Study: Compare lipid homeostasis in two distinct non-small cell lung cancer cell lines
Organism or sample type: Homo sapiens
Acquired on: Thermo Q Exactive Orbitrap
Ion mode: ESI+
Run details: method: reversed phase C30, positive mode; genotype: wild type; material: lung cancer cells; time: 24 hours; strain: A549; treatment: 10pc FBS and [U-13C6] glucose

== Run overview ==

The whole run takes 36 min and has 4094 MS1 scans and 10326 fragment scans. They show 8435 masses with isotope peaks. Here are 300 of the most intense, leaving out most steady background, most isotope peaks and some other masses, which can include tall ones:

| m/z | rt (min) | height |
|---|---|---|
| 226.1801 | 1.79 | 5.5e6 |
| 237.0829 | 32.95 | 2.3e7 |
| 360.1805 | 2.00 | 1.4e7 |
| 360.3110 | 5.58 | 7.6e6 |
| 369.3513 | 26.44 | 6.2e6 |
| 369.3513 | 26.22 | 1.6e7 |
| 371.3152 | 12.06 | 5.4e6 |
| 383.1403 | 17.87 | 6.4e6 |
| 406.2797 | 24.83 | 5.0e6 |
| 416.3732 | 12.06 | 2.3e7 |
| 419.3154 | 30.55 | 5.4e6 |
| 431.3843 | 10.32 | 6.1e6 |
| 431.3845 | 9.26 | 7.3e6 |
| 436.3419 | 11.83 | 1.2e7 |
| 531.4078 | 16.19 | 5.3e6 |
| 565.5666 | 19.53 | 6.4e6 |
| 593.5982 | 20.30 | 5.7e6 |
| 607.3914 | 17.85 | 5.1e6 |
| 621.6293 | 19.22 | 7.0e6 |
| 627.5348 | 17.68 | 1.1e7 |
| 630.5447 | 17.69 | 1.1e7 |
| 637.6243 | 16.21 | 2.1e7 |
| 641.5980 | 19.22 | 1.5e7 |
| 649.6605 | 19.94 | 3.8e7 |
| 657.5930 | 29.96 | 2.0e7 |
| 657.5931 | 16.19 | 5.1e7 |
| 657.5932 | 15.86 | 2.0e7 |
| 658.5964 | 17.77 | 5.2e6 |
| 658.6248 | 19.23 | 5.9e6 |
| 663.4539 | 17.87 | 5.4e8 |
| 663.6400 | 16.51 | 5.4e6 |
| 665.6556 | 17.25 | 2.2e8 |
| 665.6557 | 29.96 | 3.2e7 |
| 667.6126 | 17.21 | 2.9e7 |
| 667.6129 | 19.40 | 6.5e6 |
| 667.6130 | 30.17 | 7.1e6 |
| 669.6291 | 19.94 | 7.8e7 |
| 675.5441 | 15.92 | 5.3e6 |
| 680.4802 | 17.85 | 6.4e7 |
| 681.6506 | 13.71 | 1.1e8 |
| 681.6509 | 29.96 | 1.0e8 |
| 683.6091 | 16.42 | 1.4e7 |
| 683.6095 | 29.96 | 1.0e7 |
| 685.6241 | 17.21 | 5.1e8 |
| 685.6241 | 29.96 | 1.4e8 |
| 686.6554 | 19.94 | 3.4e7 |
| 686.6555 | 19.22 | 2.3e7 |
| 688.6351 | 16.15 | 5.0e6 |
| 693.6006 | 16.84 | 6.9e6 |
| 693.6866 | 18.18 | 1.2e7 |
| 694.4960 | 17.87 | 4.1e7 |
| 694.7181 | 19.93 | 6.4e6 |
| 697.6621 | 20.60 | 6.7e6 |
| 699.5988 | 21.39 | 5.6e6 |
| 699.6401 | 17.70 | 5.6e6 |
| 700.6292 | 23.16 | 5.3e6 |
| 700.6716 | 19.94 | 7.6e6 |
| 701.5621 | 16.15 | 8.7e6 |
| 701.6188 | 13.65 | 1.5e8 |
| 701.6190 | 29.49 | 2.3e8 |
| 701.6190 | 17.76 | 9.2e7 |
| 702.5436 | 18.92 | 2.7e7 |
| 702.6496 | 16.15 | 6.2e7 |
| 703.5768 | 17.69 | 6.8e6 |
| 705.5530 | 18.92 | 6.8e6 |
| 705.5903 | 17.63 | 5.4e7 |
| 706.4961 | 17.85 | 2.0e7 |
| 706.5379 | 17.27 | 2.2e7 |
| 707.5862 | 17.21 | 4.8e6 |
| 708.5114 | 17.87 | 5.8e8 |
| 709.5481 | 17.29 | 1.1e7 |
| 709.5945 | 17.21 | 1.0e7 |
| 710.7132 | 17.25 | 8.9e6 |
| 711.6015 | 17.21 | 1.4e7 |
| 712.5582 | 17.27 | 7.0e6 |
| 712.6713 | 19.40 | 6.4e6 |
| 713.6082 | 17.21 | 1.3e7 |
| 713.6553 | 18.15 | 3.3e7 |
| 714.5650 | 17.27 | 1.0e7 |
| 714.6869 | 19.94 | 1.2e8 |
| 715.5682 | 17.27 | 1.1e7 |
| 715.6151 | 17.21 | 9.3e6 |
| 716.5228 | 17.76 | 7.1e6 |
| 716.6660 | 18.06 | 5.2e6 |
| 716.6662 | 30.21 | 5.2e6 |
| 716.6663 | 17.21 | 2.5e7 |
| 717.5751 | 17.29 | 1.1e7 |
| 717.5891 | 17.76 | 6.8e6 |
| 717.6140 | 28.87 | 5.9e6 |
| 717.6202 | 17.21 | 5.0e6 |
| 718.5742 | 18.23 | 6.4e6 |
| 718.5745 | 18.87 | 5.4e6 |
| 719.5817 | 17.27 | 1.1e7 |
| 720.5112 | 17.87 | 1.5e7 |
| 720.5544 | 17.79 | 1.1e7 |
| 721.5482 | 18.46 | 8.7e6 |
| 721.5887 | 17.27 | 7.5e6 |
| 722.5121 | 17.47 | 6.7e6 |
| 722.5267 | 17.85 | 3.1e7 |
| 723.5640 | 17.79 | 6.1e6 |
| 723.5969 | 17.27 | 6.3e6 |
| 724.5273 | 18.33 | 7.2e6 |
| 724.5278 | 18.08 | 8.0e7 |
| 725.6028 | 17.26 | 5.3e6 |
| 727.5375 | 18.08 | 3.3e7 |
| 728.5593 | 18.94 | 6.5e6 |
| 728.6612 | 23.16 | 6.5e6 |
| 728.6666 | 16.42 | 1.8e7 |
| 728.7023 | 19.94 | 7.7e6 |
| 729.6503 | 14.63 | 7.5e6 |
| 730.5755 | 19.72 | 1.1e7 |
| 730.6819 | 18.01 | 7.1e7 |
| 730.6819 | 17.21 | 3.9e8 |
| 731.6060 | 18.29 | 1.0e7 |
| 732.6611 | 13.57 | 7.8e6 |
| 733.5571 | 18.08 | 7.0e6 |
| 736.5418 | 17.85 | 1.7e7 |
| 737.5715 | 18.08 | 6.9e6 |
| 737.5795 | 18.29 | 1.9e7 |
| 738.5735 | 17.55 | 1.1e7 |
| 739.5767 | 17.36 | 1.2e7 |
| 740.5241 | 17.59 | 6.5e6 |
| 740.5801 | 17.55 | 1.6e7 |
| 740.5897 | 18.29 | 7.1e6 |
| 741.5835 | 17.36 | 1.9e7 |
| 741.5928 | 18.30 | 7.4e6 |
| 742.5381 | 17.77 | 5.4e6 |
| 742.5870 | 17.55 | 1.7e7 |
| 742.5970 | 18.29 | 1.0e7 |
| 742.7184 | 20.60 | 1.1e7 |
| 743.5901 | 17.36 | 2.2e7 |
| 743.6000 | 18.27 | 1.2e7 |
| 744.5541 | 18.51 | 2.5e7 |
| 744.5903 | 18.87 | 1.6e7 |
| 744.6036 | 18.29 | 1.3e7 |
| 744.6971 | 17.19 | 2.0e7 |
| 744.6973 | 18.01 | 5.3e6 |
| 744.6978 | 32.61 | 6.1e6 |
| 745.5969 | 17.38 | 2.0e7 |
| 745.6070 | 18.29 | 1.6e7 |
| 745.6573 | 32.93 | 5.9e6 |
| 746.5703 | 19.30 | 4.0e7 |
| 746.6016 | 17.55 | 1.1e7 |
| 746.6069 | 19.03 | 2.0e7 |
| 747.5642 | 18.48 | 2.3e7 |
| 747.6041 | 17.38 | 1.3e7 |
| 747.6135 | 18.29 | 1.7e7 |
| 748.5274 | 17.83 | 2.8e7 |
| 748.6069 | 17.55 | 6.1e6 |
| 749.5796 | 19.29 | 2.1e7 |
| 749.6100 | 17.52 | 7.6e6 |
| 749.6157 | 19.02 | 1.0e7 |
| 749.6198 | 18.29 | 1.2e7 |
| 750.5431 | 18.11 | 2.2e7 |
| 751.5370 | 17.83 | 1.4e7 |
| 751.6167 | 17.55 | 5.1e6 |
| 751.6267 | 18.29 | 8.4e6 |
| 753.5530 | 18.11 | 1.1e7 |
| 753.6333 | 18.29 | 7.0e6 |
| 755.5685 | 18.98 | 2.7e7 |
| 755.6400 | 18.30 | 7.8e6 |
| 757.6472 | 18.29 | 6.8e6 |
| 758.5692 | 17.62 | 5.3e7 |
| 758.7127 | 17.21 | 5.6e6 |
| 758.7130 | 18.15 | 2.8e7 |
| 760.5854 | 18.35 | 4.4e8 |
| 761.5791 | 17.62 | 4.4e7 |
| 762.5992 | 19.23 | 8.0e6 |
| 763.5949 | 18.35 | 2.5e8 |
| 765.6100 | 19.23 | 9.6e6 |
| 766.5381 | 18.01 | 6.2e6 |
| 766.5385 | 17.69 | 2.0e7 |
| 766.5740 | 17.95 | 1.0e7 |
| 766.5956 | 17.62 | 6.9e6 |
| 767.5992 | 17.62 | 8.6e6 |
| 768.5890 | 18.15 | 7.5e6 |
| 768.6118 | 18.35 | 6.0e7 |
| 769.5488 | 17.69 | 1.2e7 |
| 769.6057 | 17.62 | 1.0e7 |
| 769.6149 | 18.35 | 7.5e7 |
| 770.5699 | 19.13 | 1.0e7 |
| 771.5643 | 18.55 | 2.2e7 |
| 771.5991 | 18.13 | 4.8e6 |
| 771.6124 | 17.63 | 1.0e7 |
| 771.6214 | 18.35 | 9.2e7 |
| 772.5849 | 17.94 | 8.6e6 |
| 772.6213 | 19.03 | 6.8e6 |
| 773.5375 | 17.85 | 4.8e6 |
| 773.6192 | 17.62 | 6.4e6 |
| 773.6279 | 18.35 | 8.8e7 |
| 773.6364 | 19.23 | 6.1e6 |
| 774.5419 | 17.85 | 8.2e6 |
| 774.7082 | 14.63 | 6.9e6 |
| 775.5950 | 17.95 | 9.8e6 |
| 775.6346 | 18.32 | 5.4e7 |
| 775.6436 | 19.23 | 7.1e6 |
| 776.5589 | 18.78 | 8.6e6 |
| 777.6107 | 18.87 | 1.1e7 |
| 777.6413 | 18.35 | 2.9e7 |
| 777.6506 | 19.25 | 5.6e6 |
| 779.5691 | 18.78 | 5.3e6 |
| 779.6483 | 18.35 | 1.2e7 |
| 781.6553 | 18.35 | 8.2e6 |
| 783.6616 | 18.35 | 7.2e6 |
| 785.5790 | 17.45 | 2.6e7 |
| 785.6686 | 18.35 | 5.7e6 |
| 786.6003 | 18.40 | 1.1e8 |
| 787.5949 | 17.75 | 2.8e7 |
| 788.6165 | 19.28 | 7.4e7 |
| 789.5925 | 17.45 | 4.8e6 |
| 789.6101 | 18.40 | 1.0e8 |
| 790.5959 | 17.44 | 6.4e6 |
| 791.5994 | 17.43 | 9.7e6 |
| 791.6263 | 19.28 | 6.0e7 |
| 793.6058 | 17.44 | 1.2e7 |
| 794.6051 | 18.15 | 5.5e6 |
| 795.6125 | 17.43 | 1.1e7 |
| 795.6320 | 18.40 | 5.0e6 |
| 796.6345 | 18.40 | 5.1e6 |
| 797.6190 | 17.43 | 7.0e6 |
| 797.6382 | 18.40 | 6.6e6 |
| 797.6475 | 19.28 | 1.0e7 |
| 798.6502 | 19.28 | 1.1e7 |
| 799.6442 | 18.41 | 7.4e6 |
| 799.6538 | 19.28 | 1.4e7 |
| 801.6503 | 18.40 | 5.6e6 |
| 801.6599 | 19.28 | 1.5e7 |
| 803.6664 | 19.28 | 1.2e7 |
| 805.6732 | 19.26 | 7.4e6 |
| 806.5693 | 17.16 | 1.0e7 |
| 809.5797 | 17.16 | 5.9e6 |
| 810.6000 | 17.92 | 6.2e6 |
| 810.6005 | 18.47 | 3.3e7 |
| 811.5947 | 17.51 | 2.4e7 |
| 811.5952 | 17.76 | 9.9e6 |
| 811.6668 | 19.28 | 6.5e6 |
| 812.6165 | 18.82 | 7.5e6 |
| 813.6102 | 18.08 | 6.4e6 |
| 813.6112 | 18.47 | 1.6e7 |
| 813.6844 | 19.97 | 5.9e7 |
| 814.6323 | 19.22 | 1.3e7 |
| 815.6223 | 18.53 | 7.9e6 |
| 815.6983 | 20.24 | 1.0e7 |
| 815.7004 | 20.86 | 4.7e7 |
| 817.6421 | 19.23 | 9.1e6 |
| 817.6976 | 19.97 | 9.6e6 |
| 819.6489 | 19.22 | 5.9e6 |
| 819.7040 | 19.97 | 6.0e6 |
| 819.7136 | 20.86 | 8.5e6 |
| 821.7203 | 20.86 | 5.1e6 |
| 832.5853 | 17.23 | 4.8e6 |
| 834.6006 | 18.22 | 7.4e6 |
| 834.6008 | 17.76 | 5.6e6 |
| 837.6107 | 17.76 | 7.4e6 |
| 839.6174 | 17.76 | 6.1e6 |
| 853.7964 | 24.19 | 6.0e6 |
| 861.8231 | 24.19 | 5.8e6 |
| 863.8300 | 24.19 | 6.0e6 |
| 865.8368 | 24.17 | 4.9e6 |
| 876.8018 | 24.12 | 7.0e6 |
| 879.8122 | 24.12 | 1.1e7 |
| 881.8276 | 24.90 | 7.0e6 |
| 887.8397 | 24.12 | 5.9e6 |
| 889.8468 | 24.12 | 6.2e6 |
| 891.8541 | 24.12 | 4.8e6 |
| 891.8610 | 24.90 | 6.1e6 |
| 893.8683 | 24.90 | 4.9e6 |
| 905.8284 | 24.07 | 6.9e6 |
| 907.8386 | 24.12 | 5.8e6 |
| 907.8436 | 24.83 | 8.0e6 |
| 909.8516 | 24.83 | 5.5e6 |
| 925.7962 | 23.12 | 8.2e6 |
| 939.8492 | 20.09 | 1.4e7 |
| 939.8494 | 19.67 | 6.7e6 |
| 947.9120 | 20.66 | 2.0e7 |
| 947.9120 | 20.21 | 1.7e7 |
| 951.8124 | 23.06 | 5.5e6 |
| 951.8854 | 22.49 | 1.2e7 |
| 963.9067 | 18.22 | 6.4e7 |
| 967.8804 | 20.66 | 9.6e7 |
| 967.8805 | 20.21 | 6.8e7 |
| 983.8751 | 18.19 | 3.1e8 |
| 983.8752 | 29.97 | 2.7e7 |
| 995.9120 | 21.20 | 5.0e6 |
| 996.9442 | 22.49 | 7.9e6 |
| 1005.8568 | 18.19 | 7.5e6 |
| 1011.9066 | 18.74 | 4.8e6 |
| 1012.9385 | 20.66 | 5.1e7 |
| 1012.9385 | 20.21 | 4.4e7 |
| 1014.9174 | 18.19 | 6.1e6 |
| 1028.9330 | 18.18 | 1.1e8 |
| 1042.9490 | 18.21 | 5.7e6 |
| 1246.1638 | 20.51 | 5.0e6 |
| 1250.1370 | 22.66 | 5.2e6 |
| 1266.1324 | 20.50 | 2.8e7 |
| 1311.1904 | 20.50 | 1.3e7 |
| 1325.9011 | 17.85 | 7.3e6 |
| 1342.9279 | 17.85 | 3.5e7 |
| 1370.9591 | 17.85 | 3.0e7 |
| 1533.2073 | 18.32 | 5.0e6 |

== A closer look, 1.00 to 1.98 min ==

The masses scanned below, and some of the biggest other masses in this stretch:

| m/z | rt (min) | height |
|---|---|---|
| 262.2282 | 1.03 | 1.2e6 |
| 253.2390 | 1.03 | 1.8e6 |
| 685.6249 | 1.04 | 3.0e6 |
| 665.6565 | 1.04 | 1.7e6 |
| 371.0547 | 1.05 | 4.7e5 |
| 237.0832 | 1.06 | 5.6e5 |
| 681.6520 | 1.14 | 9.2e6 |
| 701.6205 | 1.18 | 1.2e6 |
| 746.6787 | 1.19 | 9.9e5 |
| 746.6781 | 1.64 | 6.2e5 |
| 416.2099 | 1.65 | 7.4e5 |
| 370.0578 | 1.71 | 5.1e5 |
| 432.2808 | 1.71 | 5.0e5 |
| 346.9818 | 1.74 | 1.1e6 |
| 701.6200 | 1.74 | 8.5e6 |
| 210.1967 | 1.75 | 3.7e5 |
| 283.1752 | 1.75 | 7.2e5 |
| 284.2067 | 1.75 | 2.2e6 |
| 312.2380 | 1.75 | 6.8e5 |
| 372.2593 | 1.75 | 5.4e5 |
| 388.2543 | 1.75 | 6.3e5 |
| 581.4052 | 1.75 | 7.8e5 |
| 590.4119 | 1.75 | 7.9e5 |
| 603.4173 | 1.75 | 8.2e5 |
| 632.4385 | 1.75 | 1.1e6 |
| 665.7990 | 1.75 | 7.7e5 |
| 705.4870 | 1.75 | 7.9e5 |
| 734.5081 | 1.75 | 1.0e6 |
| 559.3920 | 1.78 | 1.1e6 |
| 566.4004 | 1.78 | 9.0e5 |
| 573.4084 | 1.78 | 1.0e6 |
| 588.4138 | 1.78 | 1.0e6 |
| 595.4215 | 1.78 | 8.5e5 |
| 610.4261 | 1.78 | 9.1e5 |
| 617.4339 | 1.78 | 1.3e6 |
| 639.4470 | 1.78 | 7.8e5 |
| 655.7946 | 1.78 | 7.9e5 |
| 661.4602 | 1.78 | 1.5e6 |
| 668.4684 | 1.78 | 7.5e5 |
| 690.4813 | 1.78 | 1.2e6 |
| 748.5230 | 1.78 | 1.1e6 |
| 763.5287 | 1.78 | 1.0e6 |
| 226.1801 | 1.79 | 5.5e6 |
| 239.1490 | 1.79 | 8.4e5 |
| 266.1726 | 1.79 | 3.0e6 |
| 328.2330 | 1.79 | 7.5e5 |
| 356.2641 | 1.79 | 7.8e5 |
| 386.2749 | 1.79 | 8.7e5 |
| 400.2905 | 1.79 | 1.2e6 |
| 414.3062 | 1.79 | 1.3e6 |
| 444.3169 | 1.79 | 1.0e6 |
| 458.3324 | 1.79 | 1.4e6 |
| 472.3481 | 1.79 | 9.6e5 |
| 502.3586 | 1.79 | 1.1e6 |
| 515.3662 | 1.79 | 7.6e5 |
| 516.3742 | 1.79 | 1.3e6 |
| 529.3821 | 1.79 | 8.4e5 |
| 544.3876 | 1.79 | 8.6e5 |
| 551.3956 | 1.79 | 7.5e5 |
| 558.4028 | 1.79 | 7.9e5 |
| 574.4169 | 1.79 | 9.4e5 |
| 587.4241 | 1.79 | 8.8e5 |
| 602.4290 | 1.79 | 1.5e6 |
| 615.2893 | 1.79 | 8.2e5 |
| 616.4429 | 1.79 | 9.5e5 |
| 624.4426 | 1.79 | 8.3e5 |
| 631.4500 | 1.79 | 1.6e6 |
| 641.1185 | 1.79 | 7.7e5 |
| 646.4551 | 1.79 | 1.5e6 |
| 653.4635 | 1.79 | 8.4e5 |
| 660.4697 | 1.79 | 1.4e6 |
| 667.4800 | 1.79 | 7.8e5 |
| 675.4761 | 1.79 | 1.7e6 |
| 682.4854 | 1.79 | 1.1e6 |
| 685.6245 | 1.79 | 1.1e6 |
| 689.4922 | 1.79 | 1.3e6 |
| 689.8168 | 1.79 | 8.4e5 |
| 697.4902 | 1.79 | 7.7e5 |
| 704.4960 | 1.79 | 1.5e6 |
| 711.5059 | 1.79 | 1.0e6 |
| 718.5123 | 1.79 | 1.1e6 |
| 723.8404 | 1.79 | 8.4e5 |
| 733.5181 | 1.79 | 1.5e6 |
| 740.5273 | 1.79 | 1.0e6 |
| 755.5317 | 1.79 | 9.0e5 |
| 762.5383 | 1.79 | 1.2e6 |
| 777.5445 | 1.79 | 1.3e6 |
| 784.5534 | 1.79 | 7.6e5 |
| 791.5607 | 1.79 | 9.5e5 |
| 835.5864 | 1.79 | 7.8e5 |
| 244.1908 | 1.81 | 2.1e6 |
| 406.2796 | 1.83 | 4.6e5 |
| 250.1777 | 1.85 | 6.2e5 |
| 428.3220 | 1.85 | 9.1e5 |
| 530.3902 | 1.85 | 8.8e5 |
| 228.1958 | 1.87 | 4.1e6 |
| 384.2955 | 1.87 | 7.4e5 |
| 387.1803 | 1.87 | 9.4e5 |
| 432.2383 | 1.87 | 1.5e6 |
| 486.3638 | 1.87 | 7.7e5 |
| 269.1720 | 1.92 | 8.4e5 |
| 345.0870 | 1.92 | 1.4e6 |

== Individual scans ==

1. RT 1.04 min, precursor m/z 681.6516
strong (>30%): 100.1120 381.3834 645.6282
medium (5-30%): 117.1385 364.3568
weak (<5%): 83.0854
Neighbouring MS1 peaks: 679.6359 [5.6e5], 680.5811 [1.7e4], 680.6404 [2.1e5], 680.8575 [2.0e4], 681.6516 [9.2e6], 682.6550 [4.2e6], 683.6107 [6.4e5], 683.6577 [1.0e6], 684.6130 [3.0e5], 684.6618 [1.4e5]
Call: C42H85N2O4+; most likely C42H84N2O4 as [M+H]+. No structure assigned. Estimated probability 0.99. Likely class: Fatty Acyls.

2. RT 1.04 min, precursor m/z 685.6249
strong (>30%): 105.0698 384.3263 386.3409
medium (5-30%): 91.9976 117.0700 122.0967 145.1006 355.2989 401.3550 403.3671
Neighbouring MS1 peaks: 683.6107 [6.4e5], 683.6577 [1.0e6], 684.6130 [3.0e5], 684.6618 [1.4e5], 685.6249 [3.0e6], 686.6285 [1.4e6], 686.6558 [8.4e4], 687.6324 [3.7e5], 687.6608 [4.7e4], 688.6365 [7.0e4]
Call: Tentative composition C44H81N2O3+. Estimated probability 0.67.
Chance of each structure for C44H80N2O3 [M+H]+:
- CCCCCCCCCCCCCCCCCC(=O)NCc1cccc(CNC(=O)CCCCCCCCCCC(O)CCCCCC)c1 15%
- CCCCCCCCCCCCCCCCCC(=O)NCc1ccc(CNC(=O)CCCCCCCCCCC(O)CCCCCC)cc1 (in silico) 4%
- other 81%

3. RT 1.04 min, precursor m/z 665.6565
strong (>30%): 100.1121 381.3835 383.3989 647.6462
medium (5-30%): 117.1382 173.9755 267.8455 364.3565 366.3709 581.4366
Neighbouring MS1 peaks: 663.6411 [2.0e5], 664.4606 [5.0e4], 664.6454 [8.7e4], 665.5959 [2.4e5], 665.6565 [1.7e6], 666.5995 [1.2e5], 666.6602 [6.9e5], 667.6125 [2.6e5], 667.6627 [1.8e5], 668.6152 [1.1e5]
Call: C42H85N2O3+; most likely C42H84N2O3 as [M+H]+. No structure assigned. Estimated probability 0.98. Likely class: Fatty Acyls.
Chance of each structure for C42H84N2O3 [M+H]+:
- CCCCCCCCCCCCCCCCCC(=O)NCCCCCCNC(=O)CCCCCCCCCCC(O)CCCCCC (in silico) 18%
- CCCCCCCCCCCCCCCCCC(=O)NCCCCCCNC(=O)CC(O)CCCCCCCCCCCCCCC (in silico) 3%
- other 79%

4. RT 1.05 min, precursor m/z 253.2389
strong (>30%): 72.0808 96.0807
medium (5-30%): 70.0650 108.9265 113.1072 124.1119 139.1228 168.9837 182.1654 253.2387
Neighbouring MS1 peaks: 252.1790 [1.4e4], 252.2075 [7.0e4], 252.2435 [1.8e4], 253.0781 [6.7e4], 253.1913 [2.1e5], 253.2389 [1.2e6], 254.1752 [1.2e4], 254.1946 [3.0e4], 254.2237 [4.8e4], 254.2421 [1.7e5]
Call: Low-mass fragments fit 139.1228 C8H15N2+, 124.1119 C8H14N+, 113.1072 C6H13N2+, 96.0807 C6H10N+, 72.0808 C4H10N+. Tentative formulas, best first: C14H29N4+, score 0.90. If right, neutral C14H28N4, [M+H]+. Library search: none.

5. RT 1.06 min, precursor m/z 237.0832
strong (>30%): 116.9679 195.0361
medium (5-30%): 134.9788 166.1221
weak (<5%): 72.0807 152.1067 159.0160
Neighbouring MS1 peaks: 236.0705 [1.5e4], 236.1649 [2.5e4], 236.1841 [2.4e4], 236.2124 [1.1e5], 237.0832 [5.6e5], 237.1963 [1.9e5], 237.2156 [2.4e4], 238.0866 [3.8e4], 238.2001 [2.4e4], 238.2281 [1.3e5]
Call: Reads as inorganic or metal-containing ion. Estimated probability 0.93.

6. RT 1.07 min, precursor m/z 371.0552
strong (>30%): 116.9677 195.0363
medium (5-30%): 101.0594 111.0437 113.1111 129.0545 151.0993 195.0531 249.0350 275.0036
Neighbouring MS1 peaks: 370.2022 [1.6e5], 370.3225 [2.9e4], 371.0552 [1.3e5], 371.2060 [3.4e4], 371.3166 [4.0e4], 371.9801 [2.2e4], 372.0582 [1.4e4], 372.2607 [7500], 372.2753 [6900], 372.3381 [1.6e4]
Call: Reads as metal adduct ion. This scan alone may not settle the call. Estimated probability 0.76.

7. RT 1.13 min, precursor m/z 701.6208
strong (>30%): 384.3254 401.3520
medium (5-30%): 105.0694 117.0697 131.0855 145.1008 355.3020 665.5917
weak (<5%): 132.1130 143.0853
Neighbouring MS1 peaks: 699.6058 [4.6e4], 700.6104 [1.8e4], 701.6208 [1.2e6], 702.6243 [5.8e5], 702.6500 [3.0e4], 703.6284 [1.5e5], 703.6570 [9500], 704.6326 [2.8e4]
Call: Fragments: 401.3520 C26H45N2O+, 384.3254 C26H42NO+, 145.1008 C11H13+, 131.0855 C10H11+, 117.0697 C9H9+, 105.0694 C8H9+. Tentatively CCCCCCC(O)CCCCCCCCCCC(=O)NCc1cccc(CNC(=O)CCCCCCCCCCC(O)CCCCCC)c1 or a related isomer (C44H80N2O4, [M+H]+). Estimated probability 0.53. Likely class: Fatty Acyls.

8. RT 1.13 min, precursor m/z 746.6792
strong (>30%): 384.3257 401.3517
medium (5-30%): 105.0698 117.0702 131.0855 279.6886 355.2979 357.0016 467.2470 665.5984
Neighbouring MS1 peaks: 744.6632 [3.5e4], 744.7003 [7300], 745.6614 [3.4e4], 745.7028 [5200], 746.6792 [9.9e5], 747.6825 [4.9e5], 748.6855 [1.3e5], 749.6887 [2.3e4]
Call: Low-mass fragments fit 131.0855 C10H11+, 117.0702 C9H9+, 105.0698 C8H9+. Tentative formulas, best first: C44H93NO5P+, score 0.32. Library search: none.

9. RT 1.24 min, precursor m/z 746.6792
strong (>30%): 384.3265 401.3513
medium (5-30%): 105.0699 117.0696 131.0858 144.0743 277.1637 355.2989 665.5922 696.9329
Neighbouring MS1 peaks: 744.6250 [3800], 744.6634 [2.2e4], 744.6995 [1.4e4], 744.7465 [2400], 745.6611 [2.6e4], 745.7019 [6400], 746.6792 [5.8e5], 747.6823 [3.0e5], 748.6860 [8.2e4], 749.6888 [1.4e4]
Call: Low-mass fragments fit 131.0858 C10H11+, 117.0696 C9H9+, 105.0699 C8H9+. No formula scored well. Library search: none.

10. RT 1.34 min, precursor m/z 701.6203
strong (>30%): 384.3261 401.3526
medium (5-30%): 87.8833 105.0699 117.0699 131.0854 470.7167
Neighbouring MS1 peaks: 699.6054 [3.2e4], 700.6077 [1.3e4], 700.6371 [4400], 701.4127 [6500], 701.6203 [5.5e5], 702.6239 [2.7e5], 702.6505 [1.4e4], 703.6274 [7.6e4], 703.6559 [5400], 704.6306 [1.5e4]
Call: Tentatively CCCCCCC(O)CCCCCCCCCCC(=O)NCc1cccc(CNC(=O)CCCCCCCCCCC(O)CCCCCC)c1 or a related isomer (C44H80N2O4, [M+H]+). Estimated probability 0.51.

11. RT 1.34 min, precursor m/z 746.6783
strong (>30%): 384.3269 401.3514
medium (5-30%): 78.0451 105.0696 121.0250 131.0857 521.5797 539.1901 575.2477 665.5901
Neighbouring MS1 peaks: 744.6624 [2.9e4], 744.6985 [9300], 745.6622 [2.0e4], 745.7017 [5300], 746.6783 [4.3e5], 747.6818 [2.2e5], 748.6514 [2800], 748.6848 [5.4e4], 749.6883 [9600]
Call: Low-mass fragments fit 131.0857 C10H11+, 105.0696 C8H9+. Tentative formulas, best first: C44H93NO5P+, score 0.23. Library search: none.

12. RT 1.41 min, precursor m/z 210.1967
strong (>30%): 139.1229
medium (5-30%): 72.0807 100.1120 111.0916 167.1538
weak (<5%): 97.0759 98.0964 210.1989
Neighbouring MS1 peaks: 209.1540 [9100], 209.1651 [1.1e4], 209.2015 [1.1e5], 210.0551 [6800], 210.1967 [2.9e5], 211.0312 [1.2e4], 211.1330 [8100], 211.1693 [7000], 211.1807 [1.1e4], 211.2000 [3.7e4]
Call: Ion formula C12H24N3+; adduct and structure open. Estimated probability 0.98.

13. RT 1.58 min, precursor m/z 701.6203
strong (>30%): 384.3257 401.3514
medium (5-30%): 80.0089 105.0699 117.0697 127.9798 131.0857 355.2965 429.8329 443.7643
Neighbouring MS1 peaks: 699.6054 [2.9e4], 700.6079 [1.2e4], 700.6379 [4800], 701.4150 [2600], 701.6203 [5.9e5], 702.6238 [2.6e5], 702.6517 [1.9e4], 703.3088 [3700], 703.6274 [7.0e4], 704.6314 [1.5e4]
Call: Fragments: 401.3514 C26H45N2O+, 384.3257 C26H42NO+, 131.0857 C10H11+, 105.0699 C8H9+. Tentatively CCCCCCC(O)CCCCCCCCCCC(=O)NCc1cccc(CNC(=O)CCCCCCCCCCC(O)CCCCCC)c1 or a related isomer (C44H80N2O4, [M+H]+). Estimated probability 0.51.

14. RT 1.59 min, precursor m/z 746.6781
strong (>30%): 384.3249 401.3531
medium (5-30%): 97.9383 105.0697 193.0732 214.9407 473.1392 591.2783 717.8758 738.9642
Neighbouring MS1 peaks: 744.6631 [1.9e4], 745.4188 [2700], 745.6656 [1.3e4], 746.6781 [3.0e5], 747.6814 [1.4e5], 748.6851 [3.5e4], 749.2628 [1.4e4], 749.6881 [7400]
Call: Low-mass fragments fit 105.0697 C8H9+. Tentative formulas, best first: C44H93NO5P+, score 0.33. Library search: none.

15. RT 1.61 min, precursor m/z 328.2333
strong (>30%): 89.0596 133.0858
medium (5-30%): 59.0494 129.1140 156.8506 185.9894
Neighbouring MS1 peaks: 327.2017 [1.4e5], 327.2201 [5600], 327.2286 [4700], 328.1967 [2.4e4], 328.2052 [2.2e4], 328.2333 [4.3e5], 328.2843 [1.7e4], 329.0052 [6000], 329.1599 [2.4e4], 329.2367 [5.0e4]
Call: [M+NH4]+ of C14H30O7; best candidate, uncertain: COCCOCCOCCOCCOCCOCCOC. Estimated probability 0.56. Likely class: Organooxygen compounds.
Chance of each structure for C14H30O7 [M+NH4]+:
- COCCOCCOCCOCCOCCOCCOC 56%
- other 44%

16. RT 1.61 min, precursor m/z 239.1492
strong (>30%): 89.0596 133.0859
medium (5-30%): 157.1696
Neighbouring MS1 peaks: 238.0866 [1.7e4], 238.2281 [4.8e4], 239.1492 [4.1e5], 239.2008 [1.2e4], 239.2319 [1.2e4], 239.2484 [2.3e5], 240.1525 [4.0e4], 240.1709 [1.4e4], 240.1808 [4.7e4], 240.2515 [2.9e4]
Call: Tentative composition C10H23O6+. Estimated probability 0.80.
Chance of each structure for C10H22O6 [M+H]+:
- pentaethylene glycol, OCCOCCOCCOCCOCCO 43%
- other 57%

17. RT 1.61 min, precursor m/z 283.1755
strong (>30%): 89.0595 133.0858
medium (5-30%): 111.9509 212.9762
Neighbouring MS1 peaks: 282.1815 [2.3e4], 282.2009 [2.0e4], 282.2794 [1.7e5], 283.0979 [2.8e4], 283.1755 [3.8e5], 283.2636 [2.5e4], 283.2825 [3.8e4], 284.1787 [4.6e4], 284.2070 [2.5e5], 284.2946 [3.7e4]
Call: C12H26O7, seen as [M+H]+; assigned to Hexaethylene glycol, OCCOCCOCCOCCOCCOCCO. Estimated probability 0.90. Likely class: Organooxygen compounds.
Chance of each structure for C12H26O7 [M+H]+:
- Hexaethylene glycol, OCCOCCOCCOCCOCCOCCO 90%
- other 10%

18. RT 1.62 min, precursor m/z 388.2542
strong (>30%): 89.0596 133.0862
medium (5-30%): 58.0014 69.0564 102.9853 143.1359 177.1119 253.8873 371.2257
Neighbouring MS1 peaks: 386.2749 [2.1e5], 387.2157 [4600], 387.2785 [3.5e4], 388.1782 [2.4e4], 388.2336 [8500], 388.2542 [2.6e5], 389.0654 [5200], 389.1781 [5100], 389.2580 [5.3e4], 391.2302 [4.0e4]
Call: [M+NH4]+ of C16H34O9, probably Octaethylene glycol, OCCOCCOCCOCCOCCOCCOCCOCCO. Estimated probability 0.87. Likely class: Organooxygen compounds.
Chance of each structure for C16H34O9 [M+NH4]+:
- Octaethylene glycol, OCCOCCOCCOCCOCCOCCOCCOCCO 87%
- other 13%

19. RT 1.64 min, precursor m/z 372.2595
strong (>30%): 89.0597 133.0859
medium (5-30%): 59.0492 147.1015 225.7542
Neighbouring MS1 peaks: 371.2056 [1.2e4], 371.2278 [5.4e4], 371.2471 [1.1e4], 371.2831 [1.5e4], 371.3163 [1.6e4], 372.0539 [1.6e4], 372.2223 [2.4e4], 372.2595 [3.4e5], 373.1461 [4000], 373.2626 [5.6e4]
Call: C16H38NO8+; most likely C16H34O8 as [M+NH4]+. No structure assigned. Estimated probability 0.98. Likely class: Organooxygen compounds.
Chance of each structure for C16H34O8 [M+NH4]+:
- COCCOCCOCCOCCOCCOCCOCCOC 14%
- COCCOCCOCCOCCCOCCOCCOCCO (in silico) 3%
- CC(O)COC(C)COCCOCCOCCOCCOCCO (in silico) 3%
- other 80%

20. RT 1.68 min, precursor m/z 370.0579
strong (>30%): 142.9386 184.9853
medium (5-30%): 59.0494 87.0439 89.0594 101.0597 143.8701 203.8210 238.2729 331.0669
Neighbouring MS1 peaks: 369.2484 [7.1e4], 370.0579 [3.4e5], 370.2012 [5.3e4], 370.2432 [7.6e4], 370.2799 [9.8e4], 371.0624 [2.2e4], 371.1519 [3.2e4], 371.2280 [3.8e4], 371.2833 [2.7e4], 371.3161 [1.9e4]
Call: Low-mass fragments fit 89.0594 C4H9O2+, 87.0439 C4H7O2+, 59.0494 C3H7O+. No formula scored well. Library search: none.

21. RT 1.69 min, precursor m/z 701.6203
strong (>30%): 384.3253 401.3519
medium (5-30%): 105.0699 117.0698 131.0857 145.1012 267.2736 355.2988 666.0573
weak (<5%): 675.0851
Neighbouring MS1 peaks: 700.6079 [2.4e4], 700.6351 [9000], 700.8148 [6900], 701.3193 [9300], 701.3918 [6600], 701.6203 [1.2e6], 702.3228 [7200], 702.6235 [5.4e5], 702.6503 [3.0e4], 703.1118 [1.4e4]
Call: Tentatively CCCCCCC(O)CCCCCCCCCCC(=O)NCc1cccc(CNC(=O)CCCCCCCCCCC(O)CCCCCC)c1 or a related isomer (C44H80N2O4, [M+H]+). Estimated probability 0.51.

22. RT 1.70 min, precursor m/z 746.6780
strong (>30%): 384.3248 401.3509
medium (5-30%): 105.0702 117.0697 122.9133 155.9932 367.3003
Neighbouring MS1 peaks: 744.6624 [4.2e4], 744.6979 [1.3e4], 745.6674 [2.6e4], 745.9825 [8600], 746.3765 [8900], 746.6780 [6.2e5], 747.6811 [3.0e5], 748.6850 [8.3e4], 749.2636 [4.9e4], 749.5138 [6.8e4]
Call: Low-mass fragments fit 117.0697 C9H9+, 105.0702 C8H9+. Tentative formulas, best first: C44H93NO5P+, score 0.35. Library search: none.

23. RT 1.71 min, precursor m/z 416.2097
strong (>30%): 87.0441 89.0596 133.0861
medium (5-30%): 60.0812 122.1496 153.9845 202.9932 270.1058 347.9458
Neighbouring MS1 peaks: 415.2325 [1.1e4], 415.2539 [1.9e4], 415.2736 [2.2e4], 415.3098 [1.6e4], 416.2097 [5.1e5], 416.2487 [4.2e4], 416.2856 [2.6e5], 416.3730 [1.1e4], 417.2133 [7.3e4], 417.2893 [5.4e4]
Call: Low-mass fragments fit 133.0861 C6H13O3+, 89.0596 C4H9O2+, 87.0441 C4H7O2+, 60.0812 C3H10N+. No formula scored well. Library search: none.

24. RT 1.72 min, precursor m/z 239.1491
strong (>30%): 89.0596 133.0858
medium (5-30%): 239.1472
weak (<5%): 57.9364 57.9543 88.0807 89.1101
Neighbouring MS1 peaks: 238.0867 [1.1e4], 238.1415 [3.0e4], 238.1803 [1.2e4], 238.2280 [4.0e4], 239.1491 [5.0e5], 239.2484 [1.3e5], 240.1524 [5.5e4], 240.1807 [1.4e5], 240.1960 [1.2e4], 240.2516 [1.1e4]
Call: Fragments: 133.0858 C6H13O3+, 89.0596 C4H9O2+. [M+H]+ of C10H22O6, probably pentaethylene glycol, OCCOCCOCCOCCOCCO. Estimated probability 0.72.
Chance of each structure for C10H22O6 [M+H]+:
- pentaethylene glycol, OCCOCCOCCOCCOCCO 72%
- other 28%

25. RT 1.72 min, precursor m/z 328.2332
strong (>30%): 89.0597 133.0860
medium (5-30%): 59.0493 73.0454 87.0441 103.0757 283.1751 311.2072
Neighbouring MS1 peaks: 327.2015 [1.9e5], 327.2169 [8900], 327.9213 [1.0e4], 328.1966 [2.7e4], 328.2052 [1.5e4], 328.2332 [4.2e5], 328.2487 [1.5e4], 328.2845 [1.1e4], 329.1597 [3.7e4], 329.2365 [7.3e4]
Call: Losses from the precursor: NH3 to 311.2072, C2H7N to 283.1751. [M+NH4]+ of C14H30O7; best candidate, uncertain: COCCOCCOCCOCCOCCOCCOC. Estimated probability 0.59. Likely class: Organooxygen compounds.
Chance of each structure for C14H30O7 [M+NH4]+:
- COCCOCCOCCOCCOCCOCCOC 59%
- other 41%

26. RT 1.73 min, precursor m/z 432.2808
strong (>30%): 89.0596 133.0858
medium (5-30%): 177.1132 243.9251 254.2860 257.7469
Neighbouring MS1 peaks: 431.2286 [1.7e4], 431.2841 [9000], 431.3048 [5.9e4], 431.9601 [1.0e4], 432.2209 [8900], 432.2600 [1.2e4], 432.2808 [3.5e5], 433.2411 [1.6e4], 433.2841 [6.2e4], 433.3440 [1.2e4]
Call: Assigned ions: 133.0858 C6H13O3+, 89.0596 C4H9O2+. [M+NH4]+ of C18H38O10, probably Nonaethylene glycol, OCCOCCOCCOCCOCCOCCOCCOCCOCCO. Estimated probability 0.85. Likely class: Organooxygen compounds.
Chance of each structure for C18H38O10 [M+NH4]+:
- Nonaethylene glycol, OCCOCCOCCOCCOCCOCCOCCOCCOCCO 85%
- other 15%

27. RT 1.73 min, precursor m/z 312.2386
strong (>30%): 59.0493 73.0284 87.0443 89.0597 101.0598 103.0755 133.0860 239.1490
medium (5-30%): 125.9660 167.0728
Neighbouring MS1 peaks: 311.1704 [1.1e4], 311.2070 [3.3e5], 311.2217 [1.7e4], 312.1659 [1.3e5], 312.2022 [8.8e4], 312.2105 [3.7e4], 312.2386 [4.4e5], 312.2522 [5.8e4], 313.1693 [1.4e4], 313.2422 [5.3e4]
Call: Peaks explained: 133.0860 C6H13O3+, 89.0597 C4H9O2+, 87.0443 C4H7O2+, 73.0284 C3H5O2+. Tentative composition C14H34NO6+. Estimated probability 0.51.

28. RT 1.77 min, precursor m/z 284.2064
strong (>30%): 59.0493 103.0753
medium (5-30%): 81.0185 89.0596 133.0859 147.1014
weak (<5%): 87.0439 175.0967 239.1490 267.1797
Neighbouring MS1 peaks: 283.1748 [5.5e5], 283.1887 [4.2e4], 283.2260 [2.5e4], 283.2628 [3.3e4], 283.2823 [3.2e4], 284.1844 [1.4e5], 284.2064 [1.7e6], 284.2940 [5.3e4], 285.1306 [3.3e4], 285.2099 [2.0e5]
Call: [M+NH4]+ of C12H26O6, probably 2,5,8,11,14,17-Hexaoxaoctadecane, COCCOCCOCCOCCOCCOC. Estimated probability 0.86. Likely class: Organooxygen compounds.
Chance of each structure for C12H26O6 [M+NH4]+:
- 2,5,8,11,14,17-Hexaoxaoctadecane, COCCOCCOCCOCCOCCOC 86%
- other 14%

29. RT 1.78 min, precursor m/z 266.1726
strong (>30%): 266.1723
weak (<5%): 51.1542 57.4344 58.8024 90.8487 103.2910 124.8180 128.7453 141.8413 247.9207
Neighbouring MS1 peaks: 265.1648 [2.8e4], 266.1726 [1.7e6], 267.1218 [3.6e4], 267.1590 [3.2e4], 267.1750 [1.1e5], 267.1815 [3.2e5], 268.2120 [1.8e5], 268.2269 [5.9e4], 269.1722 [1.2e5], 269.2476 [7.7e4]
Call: Ion formula C13H25NNaO3+; adduct and structure open. This ion alone may not settle the call.

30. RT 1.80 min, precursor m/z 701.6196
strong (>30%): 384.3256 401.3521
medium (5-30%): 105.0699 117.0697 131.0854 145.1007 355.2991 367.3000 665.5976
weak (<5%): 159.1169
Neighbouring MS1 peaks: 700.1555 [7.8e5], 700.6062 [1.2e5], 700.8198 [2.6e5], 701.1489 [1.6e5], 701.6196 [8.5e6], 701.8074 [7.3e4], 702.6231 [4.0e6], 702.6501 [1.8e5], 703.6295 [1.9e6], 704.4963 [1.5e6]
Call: Fragments: 401.3521 C26H45N2O+, 384.3256 C26H42NO+, 131.0854 C10H11+, 105.0699 C8H9+. Tentatively CCCCCCC(O)CCCCCCCCCCC(=O)NCc1cccc(CNC(=O)CCCCCCCCCCC(O)CCCCCC)c1 or a related isomer (C44H80N2O4, [M+H]+). Estimated probability 0.54. Likely class: Fatty Acyls.

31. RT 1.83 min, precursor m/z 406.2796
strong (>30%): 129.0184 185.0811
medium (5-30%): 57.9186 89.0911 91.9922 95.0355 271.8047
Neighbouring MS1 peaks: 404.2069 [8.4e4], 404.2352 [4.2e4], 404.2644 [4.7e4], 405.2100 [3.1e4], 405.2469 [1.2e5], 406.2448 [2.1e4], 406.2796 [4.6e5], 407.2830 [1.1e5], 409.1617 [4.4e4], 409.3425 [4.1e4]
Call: Ion formula C20H40NO7+; adduct and structure open. Estimated probability 0.98. Likely class: Carboxylic acids and derivatives. This scan alone may not settle the call.

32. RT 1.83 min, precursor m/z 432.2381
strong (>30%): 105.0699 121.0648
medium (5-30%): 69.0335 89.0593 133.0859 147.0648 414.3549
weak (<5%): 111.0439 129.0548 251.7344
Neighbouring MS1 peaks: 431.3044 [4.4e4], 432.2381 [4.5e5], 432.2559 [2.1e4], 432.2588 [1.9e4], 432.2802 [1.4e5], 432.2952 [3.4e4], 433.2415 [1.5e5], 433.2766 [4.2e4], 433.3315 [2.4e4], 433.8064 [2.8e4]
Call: Assigned product ions: 147.0648 C6H11O4+, 129.0548 C6H9O3+, 121.0648 C8H9O+, 111.0439 C6H7O2+, 105.0699 C8H9+, 69.0335 C4H5O+. C24H34NO6+; most likely C24H30O6 as [M+NH4]+. No structure assigned. Estimated probability 0.74.
Chance of each structure for C24H30O6 [M+NH4]+:
- Cc1ccc(C2OC3COC(c4ccc(C(C)C)cc4)OC3C(C(O)CO)O2)cc1 (in silico) 11%
- other 89%

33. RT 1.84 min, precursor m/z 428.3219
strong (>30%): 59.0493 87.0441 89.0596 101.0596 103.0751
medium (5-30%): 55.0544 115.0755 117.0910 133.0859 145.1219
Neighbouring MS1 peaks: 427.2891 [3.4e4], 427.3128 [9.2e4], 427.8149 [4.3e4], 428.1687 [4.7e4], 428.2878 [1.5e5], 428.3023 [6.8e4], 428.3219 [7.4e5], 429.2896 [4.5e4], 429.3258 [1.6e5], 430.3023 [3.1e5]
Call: Tentative composition C20H46NO8+. The call may need more than this one scan. Estimated probability 0.63.

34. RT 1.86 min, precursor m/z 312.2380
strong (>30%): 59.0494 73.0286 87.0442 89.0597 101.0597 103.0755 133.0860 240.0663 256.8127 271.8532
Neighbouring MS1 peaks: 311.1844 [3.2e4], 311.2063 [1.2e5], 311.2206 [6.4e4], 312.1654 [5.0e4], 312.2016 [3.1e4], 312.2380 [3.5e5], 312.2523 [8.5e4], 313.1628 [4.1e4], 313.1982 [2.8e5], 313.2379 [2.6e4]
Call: Tentative composition C14H34NO6+. Estimated probability 0.51.

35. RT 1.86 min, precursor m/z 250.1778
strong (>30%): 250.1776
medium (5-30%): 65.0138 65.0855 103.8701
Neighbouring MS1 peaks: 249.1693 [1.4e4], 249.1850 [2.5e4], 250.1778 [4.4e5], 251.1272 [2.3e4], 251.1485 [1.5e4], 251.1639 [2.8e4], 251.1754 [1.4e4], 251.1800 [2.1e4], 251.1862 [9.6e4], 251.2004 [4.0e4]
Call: Tentative composition C13H25NNaO2+. This ion alone may not settle the call.

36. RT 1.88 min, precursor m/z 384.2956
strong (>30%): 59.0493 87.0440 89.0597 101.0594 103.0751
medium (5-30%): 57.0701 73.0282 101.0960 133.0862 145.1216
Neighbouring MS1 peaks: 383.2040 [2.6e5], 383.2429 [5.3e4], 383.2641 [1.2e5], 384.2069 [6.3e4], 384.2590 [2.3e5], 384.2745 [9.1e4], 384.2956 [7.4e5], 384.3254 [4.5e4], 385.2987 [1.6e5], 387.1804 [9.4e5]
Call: Low-mass fragments fit 133.0862 C6H13O3+, 89.0597 C4H9O2+, 87.0440 C4H7O2+, 73.0282 C3H5O2+, 59.0493 C3H7O+. No formula scored well. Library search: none.

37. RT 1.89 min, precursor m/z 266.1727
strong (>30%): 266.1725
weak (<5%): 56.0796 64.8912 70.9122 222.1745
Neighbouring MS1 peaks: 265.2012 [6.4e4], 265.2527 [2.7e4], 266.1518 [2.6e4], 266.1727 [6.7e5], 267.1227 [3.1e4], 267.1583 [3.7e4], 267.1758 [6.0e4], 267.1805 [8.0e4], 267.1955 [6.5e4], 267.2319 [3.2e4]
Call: Ion formula C13H25NNaO3+; adduct and structure open. This ion alone may not settle the call.

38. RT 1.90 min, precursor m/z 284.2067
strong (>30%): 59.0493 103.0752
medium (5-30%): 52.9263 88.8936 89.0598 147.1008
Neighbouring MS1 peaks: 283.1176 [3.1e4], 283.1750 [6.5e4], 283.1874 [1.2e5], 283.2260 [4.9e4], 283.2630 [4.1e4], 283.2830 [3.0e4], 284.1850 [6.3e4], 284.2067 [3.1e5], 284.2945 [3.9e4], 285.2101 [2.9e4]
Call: [M+NH4]+ of C12H26O6, probably 2,5,8,11,14,17-Hexaoxaoctadecane, COCCOCCOCCOCCOCCOC. Estimated probability 0.86. Likely class: Organooxygen compounds.
Chance of each structure for C12H26O6 [M+NH4]+:
- 2,5,8,11,14,17-Hexaoxaoctadecane, COCCOCCOCCOCCOCCOC 86%
- other 14%

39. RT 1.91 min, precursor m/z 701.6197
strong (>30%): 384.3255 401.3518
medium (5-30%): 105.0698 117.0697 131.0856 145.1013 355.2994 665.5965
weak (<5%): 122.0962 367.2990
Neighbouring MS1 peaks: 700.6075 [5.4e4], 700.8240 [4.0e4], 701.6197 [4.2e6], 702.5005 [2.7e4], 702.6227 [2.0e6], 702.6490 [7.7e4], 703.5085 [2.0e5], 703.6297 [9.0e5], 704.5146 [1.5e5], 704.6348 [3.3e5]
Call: Losses from the precursor: 2 H2O to 665.5965. Tentatively CCCCCCC(O)CCCCCCCCCCC(=O)NCc1cccc(CNC(=O)CCCCCCCCCCC(O)CCCCCC)c1 or a related isomer (C44H80N2O4, [M+H]+). Estimated probability 0.54. Likely class: Fatty Acyls.

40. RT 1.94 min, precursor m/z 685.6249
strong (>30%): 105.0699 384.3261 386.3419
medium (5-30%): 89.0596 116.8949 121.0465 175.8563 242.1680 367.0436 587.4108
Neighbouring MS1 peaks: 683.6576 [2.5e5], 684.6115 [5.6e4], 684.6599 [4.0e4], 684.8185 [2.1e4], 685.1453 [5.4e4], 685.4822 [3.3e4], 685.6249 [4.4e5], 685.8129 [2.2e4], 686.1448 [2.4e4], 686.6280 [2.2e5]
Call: C44H81N2O3+; most likely C44H80N2O3 as [M+H]+. No structure assigned. Estimated probability 0.78. Likely class: Fatty Acyls. This scan alone may not settle the call.
Chance of each structure for C44H80N2O3 [M+H]+:
- CCCCCCCCCCCCCCCCCC(=O)NCc1cccc(CNC(=O)CCCCCCCCCCC(O)CCCCCC)c1 22%
- other 78%

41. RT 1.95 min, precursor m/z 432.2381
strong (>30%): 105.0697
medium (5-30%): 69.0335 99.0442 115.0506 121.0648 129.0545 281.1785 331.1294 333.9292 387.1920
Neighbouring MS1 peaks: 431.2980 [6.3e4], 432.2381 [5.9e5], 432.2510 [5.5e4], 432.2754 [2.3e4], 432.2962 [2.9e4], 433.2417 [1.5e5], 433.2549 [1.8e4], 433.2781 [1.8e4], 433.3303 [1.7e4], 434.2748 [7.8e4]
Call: Tentative composition C24H34NO6+. Estimated probability 0.79.
Chance of each structure for C24H30O6 [M+NH4]+:
- Cc1ccc(C2OC3COC(c4ccc(C(C)C)cc4)OC3C(C(O)CO)O2)cc1 (in silico) 11%
- other 89%

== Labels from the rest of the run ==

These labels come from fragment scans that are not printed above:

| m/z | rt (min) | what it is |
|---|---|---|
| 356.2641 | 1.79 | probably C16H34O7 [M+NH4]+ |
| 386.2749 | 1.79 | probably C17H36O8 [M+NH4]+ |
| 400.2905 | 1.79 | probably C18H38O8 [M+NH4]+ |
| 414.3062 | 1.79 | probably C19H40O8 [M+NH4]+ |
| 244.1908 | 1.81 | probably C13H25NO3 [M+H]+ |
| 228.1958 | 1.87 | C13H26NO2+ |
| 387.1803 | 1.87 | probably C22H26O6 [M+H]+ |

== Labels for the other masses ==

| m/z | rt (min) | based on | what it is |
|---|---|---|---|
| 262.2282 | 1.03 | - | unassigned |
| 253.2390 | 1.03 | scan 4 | unassigned |
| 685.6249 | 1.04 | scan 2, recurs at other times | tentatively C44H81N2O3+ (perhaps background, or a peak's tail) |
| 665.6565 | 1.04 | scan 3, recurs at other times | probably C42H84N2O3 [M+H]+ (perhaps background, or a peak's tail) |
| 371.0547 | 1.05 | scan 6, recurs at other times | probably a metal adduct ion (perhaps background, or a peak's tail) |
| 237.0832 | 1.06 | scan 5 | probably an inorganic or metal-containing ion |
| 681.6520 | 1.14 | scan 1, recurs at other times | probably C42H84N2O4 [M+H]+ (perhaps background, or a peak's tail) |
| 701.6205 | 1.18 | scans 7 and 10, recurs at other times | tentatively CCCCCCC(O)CCCCCCCCCCC(=O)NCc1cccc(CNC(=O)CCCCCCCCCCC(O)CCCCCC)c1 or an isomer, C44H80N2O4 [M+H]+, usually a lab contaminant (perhaps background, or a peak's tail) |
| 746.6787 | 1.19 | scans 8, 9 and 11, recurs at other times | unassigned (perhaps background, or a peak's tail) |
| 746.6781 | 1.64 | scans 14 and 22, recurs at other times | unassigned (perhaps background, or a peak's tail) |
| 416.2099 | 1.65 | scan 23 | unassigned |
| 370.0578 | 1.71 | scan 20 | unassigned |
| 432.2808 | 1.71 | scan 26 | likely Nonaethylene glycol, C18H38O10 [M+NH4]+, usually a lab contaminant |
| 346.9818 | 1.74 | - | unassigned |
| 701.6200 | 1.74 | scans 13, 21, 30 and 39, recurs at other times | tentatively CCCCCCC(O)CCCCCCCCCCC(=O)NCc1cccc(CNC(=O)CCCCCCCCCCC(O)CCCCCC)c1 or an isomer, C44H80N2O4 [M+H]+, usually a lab contaminant (perhaps background, or a peak's tail) |
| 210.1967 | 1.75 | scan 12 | C12H24N3+ |
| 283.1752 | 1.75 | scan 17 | Hexaethylene glycol, C12H26O7 [M+H]+, usually a lab contaminant |
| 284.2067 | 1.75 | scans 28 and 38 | likely 2,5,8,11,14,17-Hexaoxaoctadecane, C12H26O6 [M+NH4]+, usually a lab contaminant |
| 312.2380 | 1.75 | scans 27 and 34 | tentatively C14H34NO6+ |
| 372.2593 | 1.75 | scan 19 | probably C16H34O8 [M+NH4]+ |
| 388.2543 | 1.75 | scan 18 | likely Octaethylene glycol, C16H34O9 [M+NH4]+, usually a lab contaminant |
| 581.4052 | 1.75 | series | probably a PEG-type polymer or detergent, in a series with steps of C2H4O |
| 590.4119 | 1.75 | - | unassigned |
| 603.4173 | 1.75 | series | probably a PEG-type polymer or detergent, in a series with steps of C2H4O |
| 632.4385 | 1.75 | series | probably a PEG-type polymer or detergent, in a series with steps of C2H4O |
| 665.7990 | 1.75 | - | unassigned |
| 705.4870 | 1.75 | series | probably a PEG-type polymer or detergent, in a series with steps of C2H4O |
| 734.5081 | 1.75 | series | probably a PEG-type polymer or detergent, in a series with steps of C2H4O |
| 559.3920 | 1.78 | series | probably a PEG-type polymer or detergent, in a series with steps of C2H4O |
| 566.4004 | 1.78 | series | probably a PEG-type polymer or detergent, in a series with steps of C2H4O |
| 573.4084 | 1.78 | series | probably a PEG-type polymer or detergent, in a series with steps of C2H4O |
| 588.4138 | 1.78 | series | probably a PEG-type polymer or detergent, in a series with steps of C2H4O |
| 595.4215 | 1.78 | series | probably a PEG-type polymer or detergent, in a series with steps of C2H4O |
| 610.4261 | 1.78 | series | probably a PEG-type polymer or detergent, in a series with steps of C2H4O |
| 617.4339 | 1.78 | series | probably a PEG-type polymer or detergent, in a series with steps of C2H4O |
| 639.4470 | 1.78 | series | probably a PEG-type polymer or detergent, in a series with steps of C2H4O |
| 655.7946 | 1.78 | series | probably a PEG-type polymer or detergent, in a series with steps of C2H4O |
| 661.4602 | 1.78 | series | probably a PEG-type polymer or detergent, in a series with steps of C2H4O |
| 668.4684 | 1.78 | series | probably a PEG-type polymer or detergent, in a series with steps of C2H4O |
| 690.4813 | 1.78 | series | probably a PEG-type polymer or detergent, in a series with steps of C2H4O |
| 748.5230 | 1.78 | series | probably a PEG-type polymer or detergent, in a series with steps of C2H4O |
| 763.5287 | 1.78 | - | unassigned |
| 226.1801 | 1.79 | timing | probably [M+H-H2O]+ of the molecule that gives 244.1908 (C13H25NO3) |
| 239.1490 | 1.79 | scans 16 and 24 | likely pentaethylene glycol, C10H22O6 [M+H]+, usually a lab contaminant |
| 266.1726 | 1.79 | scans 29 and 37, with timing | probably [M+Na]+ of the molecule that gives 244.1908 (C13H25NO3) |
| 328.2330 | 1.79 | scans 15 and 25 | tentatively COCCOCCOCCOCCOCCOCCOC, C14H30O7 [M+NH4]+, usually a lab contaminant |
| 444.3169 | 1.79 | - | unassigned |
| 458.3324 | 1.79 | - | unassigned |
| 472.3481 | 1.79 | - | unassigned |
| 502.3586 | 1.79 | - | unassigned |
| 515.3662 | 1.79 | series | probably a PEG-type polymer or detergent, in a series with steps of C2H4O |
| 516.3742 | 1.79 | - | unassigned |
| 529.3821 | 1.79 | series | probably a PEG-type polymer or detergent, in a series with steps of C2H4O |
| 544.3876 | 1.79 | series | probably a PEG-type polymer or detergent, in a series with steps of C2H4O |
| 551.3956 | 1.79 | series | probably a PEG-type polymer or detergent, in a series with steps of C2H4O |
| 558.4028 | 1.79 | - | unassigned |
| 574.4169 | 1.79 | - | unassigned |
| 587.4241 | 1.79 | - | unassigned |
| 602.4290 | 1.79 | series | probably a PEG-type polymer or detergent, in a series with steps of C2H4O |
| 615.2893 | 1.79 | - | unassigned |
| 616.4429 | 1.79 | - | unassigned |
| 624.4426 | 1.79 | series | probably a PEG-type polymer or detergent, in a series with steps of C2H4O |
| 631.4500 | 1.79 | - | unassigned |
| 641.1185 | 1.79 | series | probably a PEG-type polymer or detergent, in a series with steps of C2H4O |
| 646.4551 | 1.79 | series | probably a PEG-type polymer or detergent, in a series with steps of C2H4O |
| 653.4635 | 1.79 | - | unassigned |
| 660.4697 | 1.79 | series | probably a PEG-type polymer or detergent, in a series with steps of C2H4O |
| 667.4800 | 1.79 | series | probably a PEG-type polymer or detergent, in a series with steps of C2H4O |
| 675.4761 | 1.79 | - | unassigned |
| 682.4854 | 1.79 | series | probably a PEG-type polymer or detergent, in a series with steps of C2H4O |
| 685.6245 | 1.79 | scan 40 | probably C44H80N2O3 [M+H]+ |
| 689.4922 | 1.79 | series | probably a PEG-type polymer or detergent, in a series with steps of C2H4O |
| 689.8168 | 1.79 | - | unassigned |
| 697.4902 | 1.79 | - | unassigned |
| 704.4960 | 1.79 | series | probably a PEG-type polymer or detergent, in a series with steps of C2H4O |
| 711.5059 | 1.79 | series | probably a PEG-type polymer or detergent, in a series with steps of C2H4O |
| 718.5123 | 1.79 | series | probably a PEG-type polymer or detergent, in a series with steps of C2H4O |
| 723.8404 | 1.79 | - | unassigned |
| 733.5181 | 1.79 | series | probably a PEG-type polymer or detergent, in a series with steps of C2H4O |
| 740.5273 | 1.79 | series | probably a PEG-type polymer or detergent, in a series with steps of C2H4O |
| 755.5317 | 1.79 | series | probably a PEG-type polymer or detergent, in a series with steps of C2H4O |
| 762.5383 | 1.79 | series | probably a PEG-type polymer or detergent, in a series with steps of C2H4O |
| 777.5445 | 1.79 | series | probably a PEG-type polymer or detergent, in a series with steps of C2H4O |
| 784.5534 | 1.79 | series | probably a PEG-type polymer or detergent, in a series with steps of C2H4O |
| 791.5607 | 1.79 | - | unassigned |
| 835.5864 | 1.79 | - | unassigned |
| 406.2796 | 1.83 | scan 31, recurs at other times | probably C20H40NO7+ (perhaps background, or a peak's tail) |
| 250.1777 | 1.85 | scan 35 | tentatively C13H25NNaO2+ |
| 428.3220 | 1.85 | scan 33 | tentatively C20H46NO8+ |
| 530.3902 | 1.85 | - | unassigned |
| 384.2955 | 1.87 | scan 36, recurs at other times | unassigned (perhaps background, or a peak's tail) |
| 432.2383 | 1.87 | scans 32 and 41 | probably C24H30O6 [M+NH4]+ |
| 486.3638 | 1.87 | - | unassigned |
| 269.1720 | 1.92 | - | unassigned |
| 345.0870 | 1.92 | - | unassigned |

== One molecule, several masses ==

- At 1.81 min, 3 masses probably come from one molecule, C13H25NO3: 244.1908 [M+H]+, 266.1726 [M+Na]+ and 226.1801 [M+H-H2O]+.